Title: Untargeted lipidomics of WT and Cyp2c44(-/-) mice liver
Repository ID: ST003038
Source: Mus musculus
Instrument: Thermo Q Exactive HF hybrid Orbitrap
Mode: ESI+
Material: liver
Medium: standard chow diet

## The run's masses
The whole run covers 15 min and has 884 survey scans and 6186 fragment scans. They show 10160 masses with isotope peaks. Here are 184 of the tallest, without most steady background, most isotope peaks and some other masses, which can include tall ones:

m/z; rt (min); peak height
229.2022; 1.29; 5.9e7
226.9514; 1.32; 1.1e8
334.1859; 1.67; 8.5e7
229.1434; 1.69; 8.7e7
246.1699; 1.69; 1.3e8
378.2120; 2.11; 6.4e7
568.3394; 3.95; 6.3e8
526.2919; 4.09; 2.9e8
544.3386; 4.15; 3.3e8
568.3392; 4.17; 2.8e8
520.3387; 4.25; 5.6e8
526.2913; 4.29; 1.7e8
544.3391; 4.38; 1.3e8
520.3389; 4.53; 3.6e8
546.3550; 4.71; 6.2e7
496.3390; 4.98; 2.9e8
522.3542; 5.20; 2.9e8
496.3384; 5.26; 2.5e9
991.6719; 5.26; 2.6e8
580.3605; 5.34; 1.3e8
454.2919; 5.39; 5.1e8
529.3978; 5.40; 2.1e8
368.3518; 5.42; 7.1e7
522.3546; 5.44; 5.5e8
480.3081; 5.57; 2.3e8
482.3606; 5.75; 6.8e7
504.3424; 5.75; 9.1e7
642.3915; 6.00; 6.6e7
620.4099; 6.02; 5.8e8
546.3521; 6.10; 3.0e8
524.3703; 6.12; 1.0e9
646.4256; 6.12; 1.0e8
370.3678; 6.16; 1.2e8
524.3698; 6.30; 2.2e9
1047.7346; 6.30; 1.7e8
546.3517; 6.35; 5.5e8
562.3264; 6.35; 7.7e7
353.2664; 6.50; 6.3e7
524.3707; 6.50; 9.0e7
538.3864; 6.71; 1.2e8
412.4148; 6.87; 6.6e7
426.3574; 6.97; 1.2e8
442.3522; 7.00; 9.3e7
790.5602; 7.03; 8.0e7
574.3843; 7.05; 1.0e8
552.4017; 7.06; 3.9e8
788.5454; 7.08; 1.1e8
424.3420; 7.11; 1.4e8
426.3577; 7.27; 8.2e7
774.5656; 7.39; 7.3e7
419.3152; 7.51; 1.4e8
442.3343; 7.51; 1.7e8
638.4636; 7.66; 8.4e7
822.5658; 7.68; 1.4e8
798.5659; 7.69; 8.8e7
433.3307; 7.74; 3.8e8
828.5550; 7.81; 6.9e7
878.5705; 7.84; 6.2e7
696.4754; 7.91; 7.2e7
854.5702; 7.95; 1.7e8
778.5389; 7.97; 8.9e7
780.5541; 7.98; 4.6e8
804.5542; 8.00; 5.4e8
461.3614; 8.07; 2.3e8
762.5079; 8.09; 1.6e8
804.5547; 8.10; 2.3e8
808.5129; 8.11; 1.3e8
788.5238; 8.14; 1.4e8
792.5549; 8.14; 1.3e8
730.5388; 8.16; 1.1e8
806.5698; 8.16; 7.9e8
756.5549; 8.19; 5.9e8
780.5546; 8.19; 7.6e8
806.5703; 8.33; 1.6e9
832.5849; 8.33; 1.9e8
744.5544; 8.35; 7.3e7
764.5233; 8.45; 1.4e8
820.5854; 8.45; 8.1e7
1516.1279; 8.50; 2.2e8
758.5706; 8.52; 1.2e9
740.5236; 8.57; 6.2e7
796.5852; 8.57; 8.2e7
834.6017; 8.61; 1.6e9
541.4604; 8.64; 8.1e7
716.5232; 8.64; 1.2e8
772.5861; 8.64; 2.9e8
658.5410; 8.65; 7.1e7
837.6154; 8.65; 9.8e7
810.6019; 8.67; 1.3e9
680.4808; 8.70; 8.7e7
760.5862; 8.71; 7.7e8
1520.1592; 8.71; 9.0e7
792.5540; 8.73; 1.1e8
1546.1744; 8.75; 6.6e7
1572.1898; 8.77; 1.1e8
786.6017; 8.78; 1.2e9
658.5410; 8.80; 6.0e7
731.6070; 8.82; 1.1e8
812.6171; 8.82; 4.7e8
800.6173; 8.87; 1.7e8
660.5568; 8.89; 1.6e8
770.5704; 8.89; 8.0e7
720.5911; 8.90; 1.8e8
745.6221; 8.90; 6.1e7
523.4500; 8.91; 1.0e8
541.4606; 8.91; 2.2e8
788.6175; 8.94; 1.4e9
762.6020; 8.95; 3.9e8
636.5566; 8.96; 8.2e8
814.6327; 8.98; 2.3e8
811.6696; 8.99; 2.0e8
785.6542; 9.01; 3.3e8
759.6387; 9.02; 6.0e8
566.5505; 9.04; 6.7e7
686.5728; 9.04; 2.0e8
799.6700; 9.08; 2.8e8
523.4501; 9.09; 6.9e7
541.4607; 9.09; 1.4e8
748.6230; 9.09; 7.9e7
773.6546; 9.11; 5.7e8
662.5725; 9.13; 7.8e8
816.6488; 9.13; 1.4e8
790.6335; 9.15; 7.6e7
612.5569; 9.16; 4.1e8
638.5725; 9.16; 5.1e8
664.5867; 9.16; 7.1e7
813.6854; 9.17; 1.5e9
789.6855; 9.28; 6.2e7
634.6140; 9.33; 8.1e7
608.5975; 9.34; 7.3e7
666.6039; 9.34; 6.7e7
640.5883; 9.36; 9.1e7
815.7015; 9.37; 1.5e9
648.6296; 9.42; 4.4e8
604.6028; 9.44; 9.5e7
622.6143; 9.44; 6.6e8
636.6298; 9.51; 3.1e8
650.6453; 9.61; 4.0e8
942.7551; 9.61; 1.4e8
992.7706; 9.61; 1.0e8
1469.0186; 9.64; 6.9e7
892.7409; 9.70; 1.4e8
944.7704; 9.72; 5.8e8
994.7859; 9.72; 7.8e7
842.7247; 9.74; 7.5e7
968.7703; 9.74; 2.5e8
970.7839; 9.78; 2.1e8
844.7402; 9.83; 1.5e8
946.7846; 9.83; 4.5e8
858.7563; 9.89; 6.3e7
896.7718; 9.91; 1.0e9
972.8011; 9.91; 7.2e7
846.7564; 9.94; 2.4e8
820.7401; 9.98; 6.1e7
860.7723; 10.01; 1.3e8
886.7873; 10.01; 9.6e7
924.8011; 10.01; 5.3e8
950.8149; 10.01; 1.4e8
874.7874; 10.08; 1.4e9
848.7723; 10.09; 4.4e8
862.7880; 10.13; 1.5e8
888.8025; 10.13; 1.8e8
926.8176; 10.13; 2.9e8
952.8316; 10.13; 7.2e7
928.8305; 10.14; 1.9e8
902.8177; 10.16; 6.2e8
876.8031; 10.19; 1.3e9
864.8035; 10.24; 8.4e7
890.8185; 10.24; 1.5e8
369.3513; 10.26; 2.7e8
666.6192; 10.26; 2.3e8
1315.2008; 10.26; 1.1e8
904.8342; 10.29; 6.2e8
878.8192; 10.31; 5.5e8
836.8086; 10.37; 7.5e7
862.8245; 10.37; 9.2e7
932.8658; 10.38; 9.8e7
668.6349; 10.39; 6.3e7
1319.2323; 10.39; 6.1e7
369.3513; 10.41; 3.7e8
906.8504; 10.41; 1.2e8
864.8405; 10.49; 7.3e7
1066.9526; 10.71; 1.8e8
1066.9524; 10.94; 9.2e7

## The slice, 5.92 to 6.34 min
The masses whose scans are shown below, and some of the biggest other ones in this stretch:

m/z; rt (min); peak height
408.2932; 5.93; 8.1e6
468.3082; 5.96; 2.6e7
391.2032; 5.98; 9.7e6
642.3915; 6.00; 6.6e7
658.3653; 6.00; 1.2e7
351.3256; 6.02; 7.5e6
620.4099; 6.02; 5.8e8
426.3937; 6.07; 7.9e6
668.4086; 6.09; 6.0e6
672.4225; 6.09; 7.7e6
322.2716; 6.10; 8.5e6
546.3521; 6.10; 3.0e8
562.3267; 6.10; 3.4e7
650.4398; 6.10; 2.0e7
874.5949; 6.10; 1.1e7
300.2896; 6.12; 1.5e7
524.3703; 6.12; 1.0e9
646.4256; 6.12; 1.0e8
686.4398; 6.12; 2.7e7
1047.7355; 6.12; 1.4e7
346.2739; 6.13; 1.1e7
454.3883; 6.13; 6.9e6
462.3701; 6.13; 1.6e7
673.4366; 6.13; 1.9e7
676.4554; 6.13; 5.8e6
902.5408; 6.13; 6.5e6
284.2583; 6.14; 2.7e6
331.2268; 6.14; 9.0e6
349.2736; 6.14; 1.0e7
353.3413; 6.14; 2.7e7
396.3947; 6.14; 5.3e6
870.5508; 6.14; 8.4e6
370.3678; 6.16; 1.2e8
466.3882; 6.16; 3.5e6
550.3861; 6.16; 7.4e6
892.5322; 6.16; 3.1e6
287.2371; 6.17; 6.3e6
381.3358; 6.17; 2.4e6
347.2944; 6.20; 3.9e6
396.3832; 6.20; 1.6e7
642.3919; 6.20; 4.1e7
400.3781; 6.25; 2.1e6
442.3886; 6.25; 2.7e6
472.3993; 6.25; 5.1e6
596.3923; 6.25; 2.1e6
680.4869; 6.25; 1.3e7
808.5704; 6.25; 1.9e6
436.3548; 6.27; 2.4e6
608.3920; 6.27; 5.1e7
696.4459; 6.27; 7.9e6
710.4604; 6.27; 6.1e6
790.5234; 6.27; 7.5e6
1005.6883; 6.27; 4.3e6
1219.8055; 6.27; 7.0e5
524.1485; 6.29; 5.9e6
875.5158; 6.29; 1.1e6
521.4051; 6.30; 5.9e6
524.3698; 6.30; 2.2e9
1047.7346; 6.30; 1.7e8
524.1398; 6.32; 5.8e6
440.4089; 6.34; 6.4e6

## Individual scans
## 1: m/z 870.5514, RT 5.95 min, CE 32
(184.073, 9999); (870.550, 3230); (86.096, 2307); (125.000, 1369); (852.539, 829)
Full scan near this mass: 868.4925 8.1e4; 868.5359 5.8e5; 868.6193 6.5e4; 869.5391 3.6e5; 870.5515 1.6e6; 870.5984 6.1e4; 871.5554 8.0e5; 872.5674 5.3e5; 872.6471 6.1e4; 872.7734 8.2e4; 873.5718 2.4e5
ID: Tentative composition C46H81NO12P+. Estimated probability 0.76. Likely class: Glycerophospholipids.
Ranked candidates:
CCCCCC(O)C=CC1C(=O)CC(O)C1CCCCCCC(=O)OC(COC(=O)CCCCCCCCc1oc(CCC)c(C)c1C)COP(=O)(O)OCC[N+](C)(C)C as [M+H]+ 0.15
CCCCCC(O)C=CC1C(=O)CC(O)C1CCCCCCC(=O)OCC(COP(=O)(O)OCC[N+](C)(C)C)OC(=O)CCCCCCCCc1oc(CCC)c(C)c1C as [M+H]+ 0.08
CCC=CCC(C=CC1C2CC(OO2)C1CC=CCCCC(=O)OC(COC(=O)CCCCCCCC=CCCCCCCCC)COP(=O)([O-])OCC[N+](C)(C)C)OO as [M+H]+ 0.03
other 0.74
Fragment ions:
870.550: C46H81NO12P+ precursor
852.539: C46H79NO11P+ (H2O lost)
184.073: C5H15NO4P+
125.000: C2H6O4P+
86.096: C5H12N+

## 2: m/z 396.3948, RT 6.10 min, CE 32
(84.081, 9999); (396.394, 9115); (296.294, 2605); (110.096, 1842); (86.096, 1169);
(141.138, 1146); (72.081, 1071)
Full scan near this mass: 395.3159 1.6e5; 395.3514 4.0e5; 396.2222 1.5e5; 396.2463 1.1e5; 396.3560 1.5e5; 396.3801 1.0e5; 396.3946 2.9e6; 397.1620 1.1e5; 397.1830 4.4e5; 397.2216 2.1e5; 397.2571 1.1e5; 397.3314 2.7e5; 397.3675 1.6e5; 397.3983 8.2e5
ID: Tentative composition C24H50N3O+. Estimated probability 0.53.
Fragment ions:
396.394: C24H50N3O+ precursor
296.294: C19H38NO+
141.138: C8H17N2+
110.096: C7H12N+
86.096: C5H12N+
84.081: C5H10N+
72.081: C4H10N+

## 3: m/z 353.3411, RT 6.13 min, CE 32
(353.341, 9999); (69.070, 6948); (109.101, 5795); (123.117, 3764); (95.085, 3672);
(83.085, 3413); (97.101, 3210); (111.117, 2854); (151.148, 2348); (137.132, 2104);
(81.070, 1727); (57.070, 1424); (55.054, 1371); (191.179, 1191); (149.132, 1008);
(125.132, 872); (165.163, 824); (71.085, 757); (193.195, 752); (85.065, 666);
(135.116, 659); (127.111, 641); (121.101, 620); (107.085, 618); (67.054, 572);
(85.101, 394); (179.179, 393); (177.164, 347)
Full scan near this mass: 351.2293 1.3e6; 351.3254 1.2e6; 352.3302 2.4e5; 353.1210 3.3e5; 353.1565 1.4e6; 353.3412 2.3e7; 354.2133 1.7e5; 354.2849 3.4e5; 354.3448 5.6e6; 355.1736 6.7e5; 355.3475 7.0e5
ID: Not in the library, but it fragments like FA 22:1 offset by +14.0157 = +CH2. So [M+H]+ of C23H44O2. Suggests one more CH2 (methylated form or homolog).
Fragment ions:
353.341: C23H45O2+ precursor
191.179: C14H23+
179.179: C13H23+
177.164: C13H21+
165.163: C12H21+
151.148: C11H19+
149.132: C11H17+
137.132: C10H17+
135.116: C10H15+
127.111: C8H15O+
125.132: C9H17+
111.117: C8H15+
109.101: C8H13+
107.085: C8H11+
97.101: C7H13+
95.085: C7H11+
85.101: C6H13+
85.065: C5H9O+
83.085: C6H11+
81.070: C6H9+
71.085: C5H11+
69.070: C5H9+
67.054: C5H7+
57.070: C4H9+
55.054: C4H7+

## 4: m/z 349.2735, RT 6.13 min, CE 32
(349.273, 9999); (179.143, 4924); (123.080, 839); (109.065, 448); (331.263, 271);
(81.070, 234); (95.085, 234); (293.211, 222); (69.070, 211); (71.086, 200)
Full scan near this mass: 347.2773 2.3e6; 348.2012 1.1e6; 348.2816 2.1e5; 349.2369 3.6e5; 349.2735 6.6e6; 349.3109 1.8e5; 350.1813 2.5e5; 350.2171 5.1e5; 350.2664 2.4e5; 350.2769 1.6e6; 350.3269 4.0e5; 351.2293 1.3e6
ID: Ion formula C22H37O3+; adduct and structure open. Estimated probability 1.00. Likely class: Fatty Acyls.
Fragment ions:
349.273: C22H37O3+ precursor
331.263: C22H35O2+ (H2O lost)
293.211: C18H29O3+ (C4H8 lost)
179.143: C12H19O+
109.065: C7H9O+
95.085: C7H11+
81.070: C6H9+
71.086: C5H11+
69.070: C5H9+

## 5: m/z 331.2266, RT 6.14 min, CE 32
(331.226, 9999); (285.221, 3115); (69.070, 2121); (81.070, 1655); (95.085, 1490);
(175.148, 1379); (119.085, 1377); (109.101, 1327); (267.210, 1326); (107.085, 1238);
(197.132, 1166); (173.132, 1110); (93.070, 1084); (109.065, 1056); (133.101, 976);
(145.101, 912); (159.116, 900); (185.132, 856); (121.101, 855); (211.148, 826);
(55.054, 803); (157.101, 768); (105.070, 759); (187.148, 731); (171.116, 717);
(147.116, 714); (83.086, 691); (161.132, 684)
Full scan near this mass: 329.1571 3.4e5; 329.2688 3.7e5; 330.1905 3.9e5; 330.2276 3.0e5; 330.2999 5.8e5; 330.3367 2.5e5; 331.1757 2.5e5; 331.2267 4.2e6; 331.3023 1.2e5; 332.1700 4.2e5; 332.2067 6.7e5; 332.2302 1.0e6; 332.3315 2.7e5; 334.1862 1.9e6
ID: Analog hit: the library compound | CC(C=CC1=C(C)CCCC1(C)C)=CC=C1COC(=O)C=C1C | [M+H]+ | delta +18.0106 | +H2O. That gives C21H31O3+. Reads as water added: a hydrated form, or a less dehydrated ion of the same compound. The formula is firmer than the structure.
Fragment ions:
331.226: C21H31O3+ precursor
285.221: C20H29O+ (CH2O2 lost)
267.210: C20H27+ (CH2O2 + H2O lost)
211.148: C16H19+
197.132: C15H17+
187.148: C14H19+
185.132: C14H17+
175.148: C13H19+
173.132: C13H17+
171.116: C13H15+
161.132: C12H17+
159.116: C12H15+
157.101: C12H13+
147.116: C11H15+
145.101: C11H13+
133.101: C10H13+
119.085: C9H11+
109.101: C8H13+
109.065: C7H9O+
107.085: C8H11+
105.070: C8H9+
95.085: C7H11+
93.070: C7H9+
81.070: C6H9+
69.070: C5H9+
55.054: C4H7+

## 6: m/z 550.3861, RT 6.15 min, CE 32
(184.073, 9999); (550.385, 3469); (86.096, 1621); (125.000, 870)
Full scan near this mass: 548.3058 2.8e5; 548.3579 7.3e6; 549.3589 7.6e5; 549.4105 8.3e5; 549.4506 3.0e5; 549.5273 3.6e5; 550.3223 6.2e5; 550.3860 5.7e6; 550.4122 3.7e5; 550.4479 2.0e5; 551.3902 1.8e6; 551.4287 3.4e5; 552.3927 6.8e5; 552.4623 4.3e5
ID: [M+H]+ of LPC 20:1, C28H56NO7P (rule-based lipid annotation).
Fragment ions:
550.385: C28H57NO7P+ precursor
184.073: C5H15NO4P+
125.000: C2H6O4P+
86.096: C5H12N+

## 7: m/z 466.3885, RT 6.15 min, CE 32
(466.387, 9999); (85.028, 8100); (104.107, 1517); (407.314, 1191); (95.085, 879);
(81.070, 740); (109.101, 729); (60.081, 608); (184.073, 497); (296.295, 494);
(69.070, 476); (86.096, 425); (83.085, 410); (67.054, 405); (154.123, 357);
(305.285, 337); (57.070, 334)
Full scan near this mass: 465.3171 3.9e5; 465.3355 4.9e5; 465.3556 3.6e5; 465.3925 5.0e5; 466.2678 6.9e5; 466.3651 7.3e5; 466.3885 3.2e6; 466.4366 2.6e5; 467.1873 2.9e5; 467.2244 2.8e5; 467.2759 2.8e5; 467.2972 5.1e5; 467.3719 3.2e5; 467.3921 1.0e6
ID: Likely formula C28H51NO4 ([M+H]+, ion C28H52NO4+). Estimated probability 0.92. Likely class: Fatty Acyls.
Fragment ions:
466.387: C28H52NO4+ precursor
407.314: C25H43O4+ (C3H9N lost)
305.285: C21H37O+
296.295: C19H38NO+
154.123: C9H16NO+
109.101: C8H13+
104.107: C5H14NO+
95.085: C7H11+
86.096: C5H12N+
85.028: C4H5O2+
83.085: C6H11+
81.070: C6H9+
69.070: C5H9+
67.054: C5H7+
60.081: C3H10N+
57.070: C4H9+

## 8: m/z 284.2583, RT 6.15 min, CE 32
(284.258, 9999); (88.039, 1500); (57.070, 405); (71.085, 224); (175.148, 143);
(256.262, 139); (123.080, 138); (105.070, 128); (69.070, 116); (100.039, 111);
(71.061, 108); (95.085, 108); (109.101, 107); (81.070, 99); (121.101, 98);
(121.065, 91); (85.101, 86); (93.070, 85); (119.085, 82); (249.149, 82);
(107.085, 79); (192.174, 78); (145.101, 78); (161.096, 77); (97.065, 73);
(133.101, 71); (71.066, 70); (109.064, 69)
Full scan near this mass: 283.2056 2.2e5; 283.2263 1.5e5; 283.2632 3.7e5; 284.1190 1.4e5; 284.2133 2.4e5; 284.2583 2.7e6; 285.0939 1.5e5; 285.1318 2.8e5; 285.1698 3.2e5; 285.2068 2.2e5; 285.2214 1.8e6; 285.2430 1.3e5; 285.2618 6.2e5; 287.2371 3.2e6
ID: Likely formula C17H33NO2 ([M+H]+, ion C17H34NO2+). Estimated probability 0.93.
Ranked candidates for C17H33NO2 [M+H]+:
3-tetradecyl-1,3-oxazolidin-2-one, CCCCCCCCCCCCCCN1CCOC1=O 0.36
other 0.64
Fragment ions:
284.258: C17H34NO2+ precursor
256.262: C16H34NO+ (CO lost)
145.101: C11H13+
133.101: C10H13+
121.065: C8H9O+
119.085: C9H11+
109.101: C8H13+
109.064: C7H9O+
107.085: C8H11+
105.070: C8H9+
100.039: C4H6NO2+
97.065: C6H9O+
95.085: C7H11+
93.070: C7H9+
88.039: C3H6NO2+
85.101: C6H13+
81.070: C6H9+
71.085: C5H11+
69.070: C5H9+
57.070: C4H9+

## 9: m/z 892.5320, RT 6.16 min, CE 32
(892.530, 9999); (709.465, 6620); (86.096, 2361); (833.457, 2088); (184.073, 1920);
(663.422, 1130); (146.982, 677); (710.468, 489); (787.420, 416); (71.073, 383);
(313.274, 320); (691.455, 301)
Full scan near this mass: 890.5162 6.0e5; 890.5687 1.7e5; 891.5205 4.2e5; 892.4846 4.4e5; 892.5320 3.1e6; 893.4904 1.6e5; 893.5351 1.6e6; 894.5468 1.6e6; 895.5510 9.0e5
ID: Likely the lipid PC 38:6;O4 (C46H80NO12P, [M+Na]+). Estimated probability 0.70.
Fragment ions:
892.530: C46H80NNaO12P+ precursor
833.457: C43H71NaO12P+ (C3H9N lost)
313.274: C19H37O3+
146.982: C2H5NaO4P+
86.096: C5H12N+

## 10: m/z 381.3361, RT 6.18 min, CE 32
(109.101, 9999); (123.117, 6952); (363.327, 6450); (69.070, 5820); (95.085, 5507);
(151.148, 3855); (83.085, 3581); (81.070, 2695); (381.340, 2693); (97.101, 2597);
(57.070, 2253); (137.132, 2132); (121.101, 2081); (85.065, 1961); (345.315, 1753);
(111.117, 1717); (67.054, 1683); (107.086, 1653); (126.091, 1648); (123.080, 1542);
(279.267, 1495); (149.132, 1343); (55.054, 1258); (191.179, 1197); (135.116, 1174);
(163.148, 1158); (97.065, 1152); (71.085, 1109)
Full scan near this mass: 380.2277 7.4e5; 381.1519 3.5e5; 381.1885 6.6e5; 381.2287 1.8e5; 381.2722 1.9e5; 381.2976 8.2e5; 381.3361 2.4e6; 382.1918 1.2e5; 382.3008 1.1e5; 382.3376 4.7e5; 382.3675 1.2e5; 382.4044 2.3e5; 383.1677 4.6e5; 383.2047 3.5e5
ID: Ion formula C24H45O3+; adduct and structure open. Estimated probability 0.94.
Fragment ions:
381.340: C24H45O3+ precursor
363.327: C24H43O2+ (H2O lost)
345.315: C24H41O+ (2 H2O lost)
279.267: C19H35O+
191.179: C14H23+
163.148: C12H19+
151.148: C11H19+
149.132: C11H17+
137.132: C10H17+
135.116: C10H15+
111.117: C8H15+
109.101: C8H13+
107.086: C8H11+
97.101: C7H13+
97.065: C6H9O+
95.085: C7H11+
85.065: C5H9O+
83.085: C6H11+
81.070: C6H9+
71.085: C5H11+
69.070: C5H9+
67.054: C5H7+
57.070: C4H9+
55.054: C4H7+

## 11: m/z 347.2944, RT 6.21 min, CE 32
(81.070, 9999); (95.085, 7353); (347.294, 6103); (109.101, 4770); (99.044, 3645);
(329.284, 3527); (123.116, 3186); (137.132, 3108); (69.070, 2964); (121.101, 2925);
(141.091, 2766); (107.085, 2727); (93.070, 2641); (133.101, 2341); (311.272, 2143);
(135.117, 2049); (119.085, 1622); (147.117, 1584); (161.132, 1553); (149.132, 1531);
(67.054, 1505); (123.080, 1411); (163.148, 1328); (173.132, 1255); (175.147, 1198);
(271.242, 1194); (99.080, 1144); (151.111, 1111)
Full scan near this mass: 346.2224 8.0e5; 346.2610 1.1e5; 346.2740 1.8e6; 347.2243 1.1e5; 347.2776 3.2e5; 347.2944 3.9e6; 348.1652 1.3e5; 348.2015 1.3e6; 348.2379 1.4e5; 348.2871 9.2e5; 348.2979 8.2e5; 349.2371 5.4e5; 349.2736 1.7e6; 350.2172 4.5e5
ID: Ion formula C23H39O2+; adduct and structure open. Estimated probability 0.98.
Fragment ions:
347.294: C23H39O2+ precursor
329.284: C23H37O+ (H2O lost)
311.272: C23H35+ (2 H2O lost)
271.242: C20H31+ (C3H8O2 lost)
175.147: C13H19+
173.132: C13H17+
163.148: C12H19+
161.132: C12H17+
151.111: C10H15O+
149.132: C11H17+
147.117: C11H15+
141.091: C8H13O2+
137.132: C10H17+
135.117: C10H15+
133.101: C10H13+
119.085: C9H11+
109.101: C8H13+
107.085: C8H11+
99.080: C6H11O+
99.044: C5H7O2+
95.085: C7H11+
93.070: C7H9+
81.070: C6H9+
69.070: C5H9+
67.054: C5H7+

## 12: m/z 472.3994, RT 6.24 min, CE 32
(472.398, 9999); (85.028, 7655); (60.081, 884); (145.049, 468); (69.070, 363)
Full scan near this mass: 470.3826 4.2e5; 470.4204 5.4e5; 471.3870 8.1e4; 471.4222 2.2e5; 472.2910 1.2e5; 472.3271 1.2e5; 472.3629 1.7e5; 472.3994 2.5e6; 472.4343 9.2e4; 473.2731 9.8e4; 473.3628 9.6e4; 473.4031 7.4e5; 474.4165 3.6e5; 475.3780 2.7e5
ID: CAR 20:0;O, C27H53NO5, [M+H]+; acylcarnitine by its class-specific fragments.
Fragment ions:
472.398: C27H54NO5+ precursor
145.049: C6H9O4+
85.028: C4H5O2+
69.070: C5H9+
60.081: C3H10N+

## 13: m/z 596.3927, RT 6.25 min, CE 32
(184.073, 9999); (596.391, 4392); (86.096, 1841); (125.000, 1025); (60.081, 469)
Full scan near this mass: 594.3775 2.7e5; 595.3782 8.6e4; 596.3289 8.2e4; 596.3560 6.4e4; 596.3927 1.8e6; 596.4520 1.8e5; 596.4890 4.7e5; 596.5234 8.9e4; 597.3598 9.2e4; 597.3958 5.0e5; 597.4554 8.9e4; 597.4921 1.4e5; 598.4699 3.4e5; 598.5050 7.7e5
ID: Ion formula C29H59NO9P+; adduct and structure open. Estimated probability 0.95. Likely class: Glycerophospholipids.
Fragment ions:
596.391: C29H59NO9P+ precursor
184.073: C5H15NO4P+
125.000: C2H6O4P+
86.096: C5H12N+
60.081: C3H10N+

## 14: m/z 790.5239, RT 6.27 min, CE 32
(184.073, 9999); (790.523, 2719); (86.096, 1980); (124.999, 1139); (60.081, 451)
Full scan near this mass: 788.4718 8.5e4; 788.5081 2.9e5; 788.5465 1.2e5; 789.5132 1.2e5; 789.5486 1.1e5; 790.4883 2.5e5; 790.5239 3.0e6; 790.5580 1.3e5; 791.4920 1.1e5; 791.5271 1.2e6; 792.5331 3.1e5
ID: Tentative composition C41H77NO11P+. Estimated probability 0.75. Likely class: Glycerophospholipids. This ion alone may not settle the call.
Fragment ions:
790.523: C41H77NO11P+ precursor
184.073: C5H15NO4P+
124.999: C2H6O4P+
86.096: C5H12N+
60.081: C3H10N+

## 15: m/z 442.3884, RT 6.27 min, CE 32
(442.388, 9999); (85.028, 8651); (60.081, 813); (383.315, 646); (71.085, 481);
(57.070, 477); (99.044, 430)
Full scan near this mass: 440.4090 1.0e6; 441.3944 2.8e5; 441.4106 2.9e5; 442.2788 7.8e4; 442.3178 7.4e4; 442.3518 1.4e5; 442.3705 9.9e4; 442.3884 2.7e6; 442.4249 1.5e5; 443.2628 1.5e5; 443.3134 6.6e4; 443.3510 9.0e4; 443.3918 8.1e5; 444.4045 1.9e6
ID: acylcarnitine; CAR 19:0; C26H51NO4; [M+H]+.
Fragment ions:
442.388: C26H52NO4+ precursor
383.315: C23H43O4+ (C3H9N lost)
99.044: C5H7O2+
85.028: C4H5O2+
71.085: C5H11+
60.081: C3H10N+
57.070: C4H9+

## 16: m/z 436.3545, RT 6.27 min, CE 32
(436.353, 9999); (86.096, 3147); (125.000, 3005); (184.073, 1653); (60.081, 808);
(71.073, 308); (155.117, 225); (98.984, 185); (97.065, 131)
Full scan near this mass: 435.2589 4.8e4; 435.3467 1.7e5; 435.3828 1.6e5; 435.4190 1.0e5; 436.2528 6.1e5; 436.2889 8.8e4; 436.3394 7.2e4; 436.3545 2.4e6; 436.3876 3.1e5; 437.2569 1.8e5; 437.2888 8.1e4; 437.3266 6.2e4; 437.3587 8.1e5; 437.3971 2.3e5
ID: [M+H]+ of C23H50NO4P; a weak lead is 2-[hydroxy(octadecoxy)phosphoryl]oxyethyl-trimethylazanium, CCCCCCCCCCCCCCCCCCOP(=O)([O-])OCC[N+](C)(C)C or something close to it. Estimated probability 0.69. Likely class: Organonitrogen compounds.
Fragment ions:
436.353: C23H51NO4P+ precursor
184.073: C5H15NO4P+
125.000: C2H6O4P+
98.984: H4O4P+
97.065: C6H9O+
86.096: C5H12N+
60.081: C3H10N+

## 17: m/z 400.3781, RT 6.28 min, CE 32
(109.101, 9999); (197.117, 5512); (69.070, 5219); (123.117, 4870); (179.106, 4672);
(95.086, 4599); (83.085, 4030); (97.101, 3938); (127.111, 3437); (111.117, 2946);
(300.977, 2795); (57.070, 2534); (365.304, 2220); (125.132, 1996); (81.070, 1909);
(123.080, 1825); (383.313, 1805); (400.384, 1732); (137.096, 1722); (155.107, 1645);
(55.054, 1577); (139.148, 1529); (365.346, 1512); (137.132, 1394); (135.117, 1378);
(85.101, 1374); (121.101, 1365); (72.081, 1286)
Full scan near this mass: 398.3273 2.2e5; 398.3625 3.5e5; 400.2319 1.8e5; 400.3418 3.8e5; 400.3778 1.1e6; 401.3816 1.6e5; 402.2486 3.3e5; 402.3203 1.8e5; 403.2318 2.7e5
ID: Tentative composition C24H50NO3+. Estimated probability 0.70.
Fragment ions:
155.107: C9H15O2+
139.148: C10H19+
137.132: C10H17+
137.096: C9H13O+
135.117: C10H15+
127.111: C8H15O+
125.132: C9H17+
111.117: C8H15+
109.101: C8H13+
97.101: C7H13+
95.086: C7H11+
85.101: C6H13+
83.085: C6H11+
81.070: C6H9+
69.070: C5H9+
57.070: C4H9+
55.054: C4H7+

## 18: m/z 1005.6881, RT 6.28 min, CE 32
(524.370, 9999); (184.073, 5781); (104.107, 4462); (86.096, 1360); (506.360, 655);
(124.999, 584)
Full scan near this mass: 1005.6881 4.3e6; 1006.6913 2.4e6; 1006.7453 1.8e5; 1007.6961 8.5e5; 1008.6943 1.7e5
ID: Low-mass fragments fit 104.107 C5H14NO+, 86.096 C5H12N+. Possible markers: 104.107 (choline).

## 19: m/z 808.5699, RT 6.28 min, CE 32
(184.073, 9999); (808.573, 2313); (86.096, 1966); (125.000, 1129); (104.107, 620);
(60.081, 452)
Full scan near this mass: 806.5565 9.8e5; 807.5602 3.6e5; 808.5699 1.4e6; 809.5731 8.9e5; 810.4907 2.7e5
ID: Likely formula C42H82NO11P ([M+H]+, ion C42H83NO11P+). Estimated probability 0.86. Likely class: Glycerophospholipids.
Fragment ions:
808.573: C42H83NO11P+ precursor
184.073: C5H15NO4P+
125.000: C2H6O4P+
104.107: C5H14NO+
86.096: C5H12N+
60.081: C3H10N+

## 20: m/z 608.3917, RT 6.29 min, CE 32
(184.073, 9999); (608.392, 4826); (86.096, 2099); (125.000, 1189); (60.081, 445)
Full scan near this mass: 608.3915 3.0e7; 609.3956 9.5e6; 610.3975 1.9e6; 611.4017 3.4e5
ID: A weak lead: PC 22:1;O, C30H58NO9P, [M+H]+. Estimated probability 0.68.
Fragment ions:
608.392: C30H59NO9P+ precursor
184.073: C5H15NO4P+
125.000: C2H6O4P+
86.096: C5H12N+
60.081: C3H10N+

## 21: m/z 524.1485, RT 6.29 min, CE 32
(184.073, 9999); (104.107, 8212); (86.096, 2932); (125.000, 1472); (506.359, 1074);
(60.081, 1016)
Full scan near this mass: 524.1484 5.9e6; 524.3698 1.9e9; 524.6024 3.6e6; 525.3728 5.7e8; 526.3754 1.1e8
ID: Candidate ion formulas, none certain: C27H27NO8P+, score 0.26. Low-mass fragments fit 104.107 C5H14NO+, 86.096 C5H12N+, 60.081 C3H10N+. Possible markers: 104.107 (choline). The spectrum may be mixed.

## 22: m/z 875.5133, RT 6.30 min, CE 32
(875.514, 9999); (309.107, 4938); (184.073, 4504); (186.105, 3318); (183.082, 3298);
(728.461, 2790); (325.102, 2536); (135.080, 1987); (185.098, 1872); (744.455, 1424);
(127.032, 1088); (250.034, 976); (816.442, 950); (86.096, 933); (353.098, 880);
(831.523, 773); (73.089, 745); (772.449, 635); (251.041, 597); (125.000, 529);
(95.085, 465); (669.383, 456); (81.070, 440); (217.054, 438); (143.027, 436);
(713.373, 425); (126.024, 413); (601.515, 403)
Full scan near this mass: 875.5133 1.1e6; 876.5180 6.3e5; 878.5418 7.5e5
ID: Mass differences fit CO2 to 831.523, C3H9N to 816.442. Low-mass fragments fit 95.085 C7H11+, 86.096 C5H12N+, 81.070 C6H9+.

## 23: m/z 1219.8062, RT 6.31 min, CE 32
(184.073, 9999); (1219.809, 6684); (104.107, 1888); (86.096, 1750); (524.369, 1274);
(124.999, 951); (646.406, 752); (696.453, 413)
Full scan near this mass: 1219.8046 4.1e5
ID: Low-mass fragments fit 104.107 C5H14NO+, 86.096 C5H12N+. Possible markers: 104.107 (choline).

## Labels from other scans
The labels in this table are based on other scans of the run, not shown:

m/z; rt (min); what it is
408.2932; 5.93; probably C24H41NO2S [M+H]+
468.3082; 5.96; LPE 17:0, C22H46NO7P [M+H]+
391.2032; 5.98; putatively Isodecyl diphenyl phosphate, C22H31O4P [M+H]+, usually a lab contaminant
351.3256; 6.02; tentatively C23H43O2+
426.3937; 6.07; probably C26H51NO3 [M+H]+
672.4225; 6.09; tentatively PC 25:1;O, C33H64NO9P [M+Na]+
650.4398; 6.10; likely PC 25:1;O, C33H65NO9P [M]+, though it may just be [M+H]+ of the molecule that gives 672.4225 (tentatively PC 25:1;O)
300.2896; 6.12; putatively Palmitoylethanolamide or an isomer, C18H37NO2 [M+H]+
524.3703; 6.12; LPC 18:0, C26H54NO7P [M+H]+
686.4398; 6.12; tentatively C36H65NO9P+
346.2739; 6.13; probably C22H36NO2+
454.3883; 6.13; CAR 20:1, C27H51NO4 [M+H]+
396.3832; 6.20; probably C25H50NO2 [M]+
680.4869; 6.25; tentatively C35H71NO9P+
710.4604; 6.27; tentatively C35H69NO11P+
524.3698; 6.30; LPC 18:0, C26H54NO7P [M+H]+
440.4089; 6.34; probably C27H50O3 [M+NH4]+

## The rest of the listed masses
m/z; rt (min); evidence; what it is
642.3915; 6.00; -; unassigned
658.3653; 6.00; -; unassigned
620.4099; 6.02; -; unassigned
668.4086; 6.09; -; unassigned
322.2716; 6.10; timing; probably [M+Na]+ of the molecule that gives 300.2896 (putatively Palmitoylethanolamide or an isomer)
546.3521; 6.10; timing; probably [M+Na]+ of the molecule that gives 524.3703 (LPC 18:0)
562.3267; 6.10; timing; probably [M+K]+ of the molecule that gives 524.3703 (LPC 18:0)
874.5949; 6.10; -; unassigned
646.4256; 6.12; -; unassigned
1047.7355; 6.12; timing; probably [2M+H]+ of the molecule that gives 524.3703 (LPC 18:0)
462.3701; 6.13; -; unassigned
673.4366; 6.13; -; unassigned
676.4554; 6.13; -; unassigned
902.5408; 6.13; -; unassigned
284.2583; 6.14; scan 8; probably C17H33NO2 [M+H]+
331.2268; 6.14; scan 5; C21H31O3+
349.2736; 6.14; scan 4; C22H37O3+
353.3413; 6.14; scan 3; probably C23H44O2 [M+H]+
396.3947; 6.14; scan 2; tentatively C24H50N3O+
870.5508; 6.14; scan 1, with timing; probably [M+H]+ of the molecule that gives 892.5322 (likely PC 38:6;O4)
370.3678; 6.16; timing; probably [M+NH4]+ of the molecule that gives 353.3413 (C23H44O2)
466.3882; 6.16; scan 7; probably C28H51NO4 [M+H]+
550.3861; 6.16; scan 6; LPC 20:1, C28H56NO7P [M+H]+
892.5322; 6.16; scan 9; likely PC 38:6;O4, C46H80NO12P [M+Na]+
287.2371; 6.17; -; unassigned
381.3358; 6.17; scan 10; C24H45O3+
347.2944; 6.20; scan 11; C23H39O2+
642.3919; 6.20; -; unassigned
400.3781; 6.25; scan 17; tentatively C24H50NO3+
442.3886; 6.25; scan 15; CAR 19:0, C26H51NO4 [M+H]+
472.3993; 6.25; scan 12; CAR 20:0;O, C27H53NO5 [M+H]+
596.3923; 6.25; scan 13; C29H59NO9P+
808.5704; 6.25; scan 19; probably C42H82NO11P [M+H]+
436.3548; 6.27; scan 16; tentatively 2-[hydroxy(octadecoxy)phosphoryl]oxyethyl-trimethylazanium or an isomer, C23H50NO4P [M+H]+, usually a lab contaminant
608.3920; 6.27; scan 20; tentatively PC 22:1;O, C30H58NO9P [M+H]+
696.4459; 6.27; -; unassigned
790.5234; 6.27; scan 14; tentatively C41H77NO11P+
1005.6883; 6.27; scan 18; unassigned
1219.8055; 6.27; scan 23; unassigned
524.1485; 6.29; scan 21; unassigned
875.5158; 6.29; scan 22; unassigned
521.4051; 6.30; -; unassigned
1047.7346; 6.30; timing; probably [2M+H]+ of the molecule that gives 524.3698 (LPC 18:0)
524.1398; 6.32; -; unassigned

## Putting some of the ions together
- At 6.12 min, 4 masses probably come from one molecule, LPC 18:0 (C26H54NO7P): 524.3703 [M+H]+, 546.3521 [M+Na]+, 562.3267 [M+K]+ and 1047.7355 [2M+H]+.
- At 6.12 min, 2 masses probably come from one molecule, putatively Palmitoylethanolamide or an isomer (C18H37NO2): 300.2896 [M+H]+ and 322.2716 [M+Na]+.
- At 6.14 min, 2 masses probably come from one molecule, C23H44O2: 353.3413 [M+H]+ and 370.3678 [M+NH4]+.
- At 6.16 min, 2 masses probably come from one molecule, likely PC 38:6;O4 (C46H80NO12P): 892.5322 [M+Na]+ and 870.5508 [M+H]+.
- At 6.30 min, 2 masses probably come from one molecule, LPC 18:0 (C26H54NO7P): 524.3698 [M+H]+ and 1047.7346 [2M+H]+.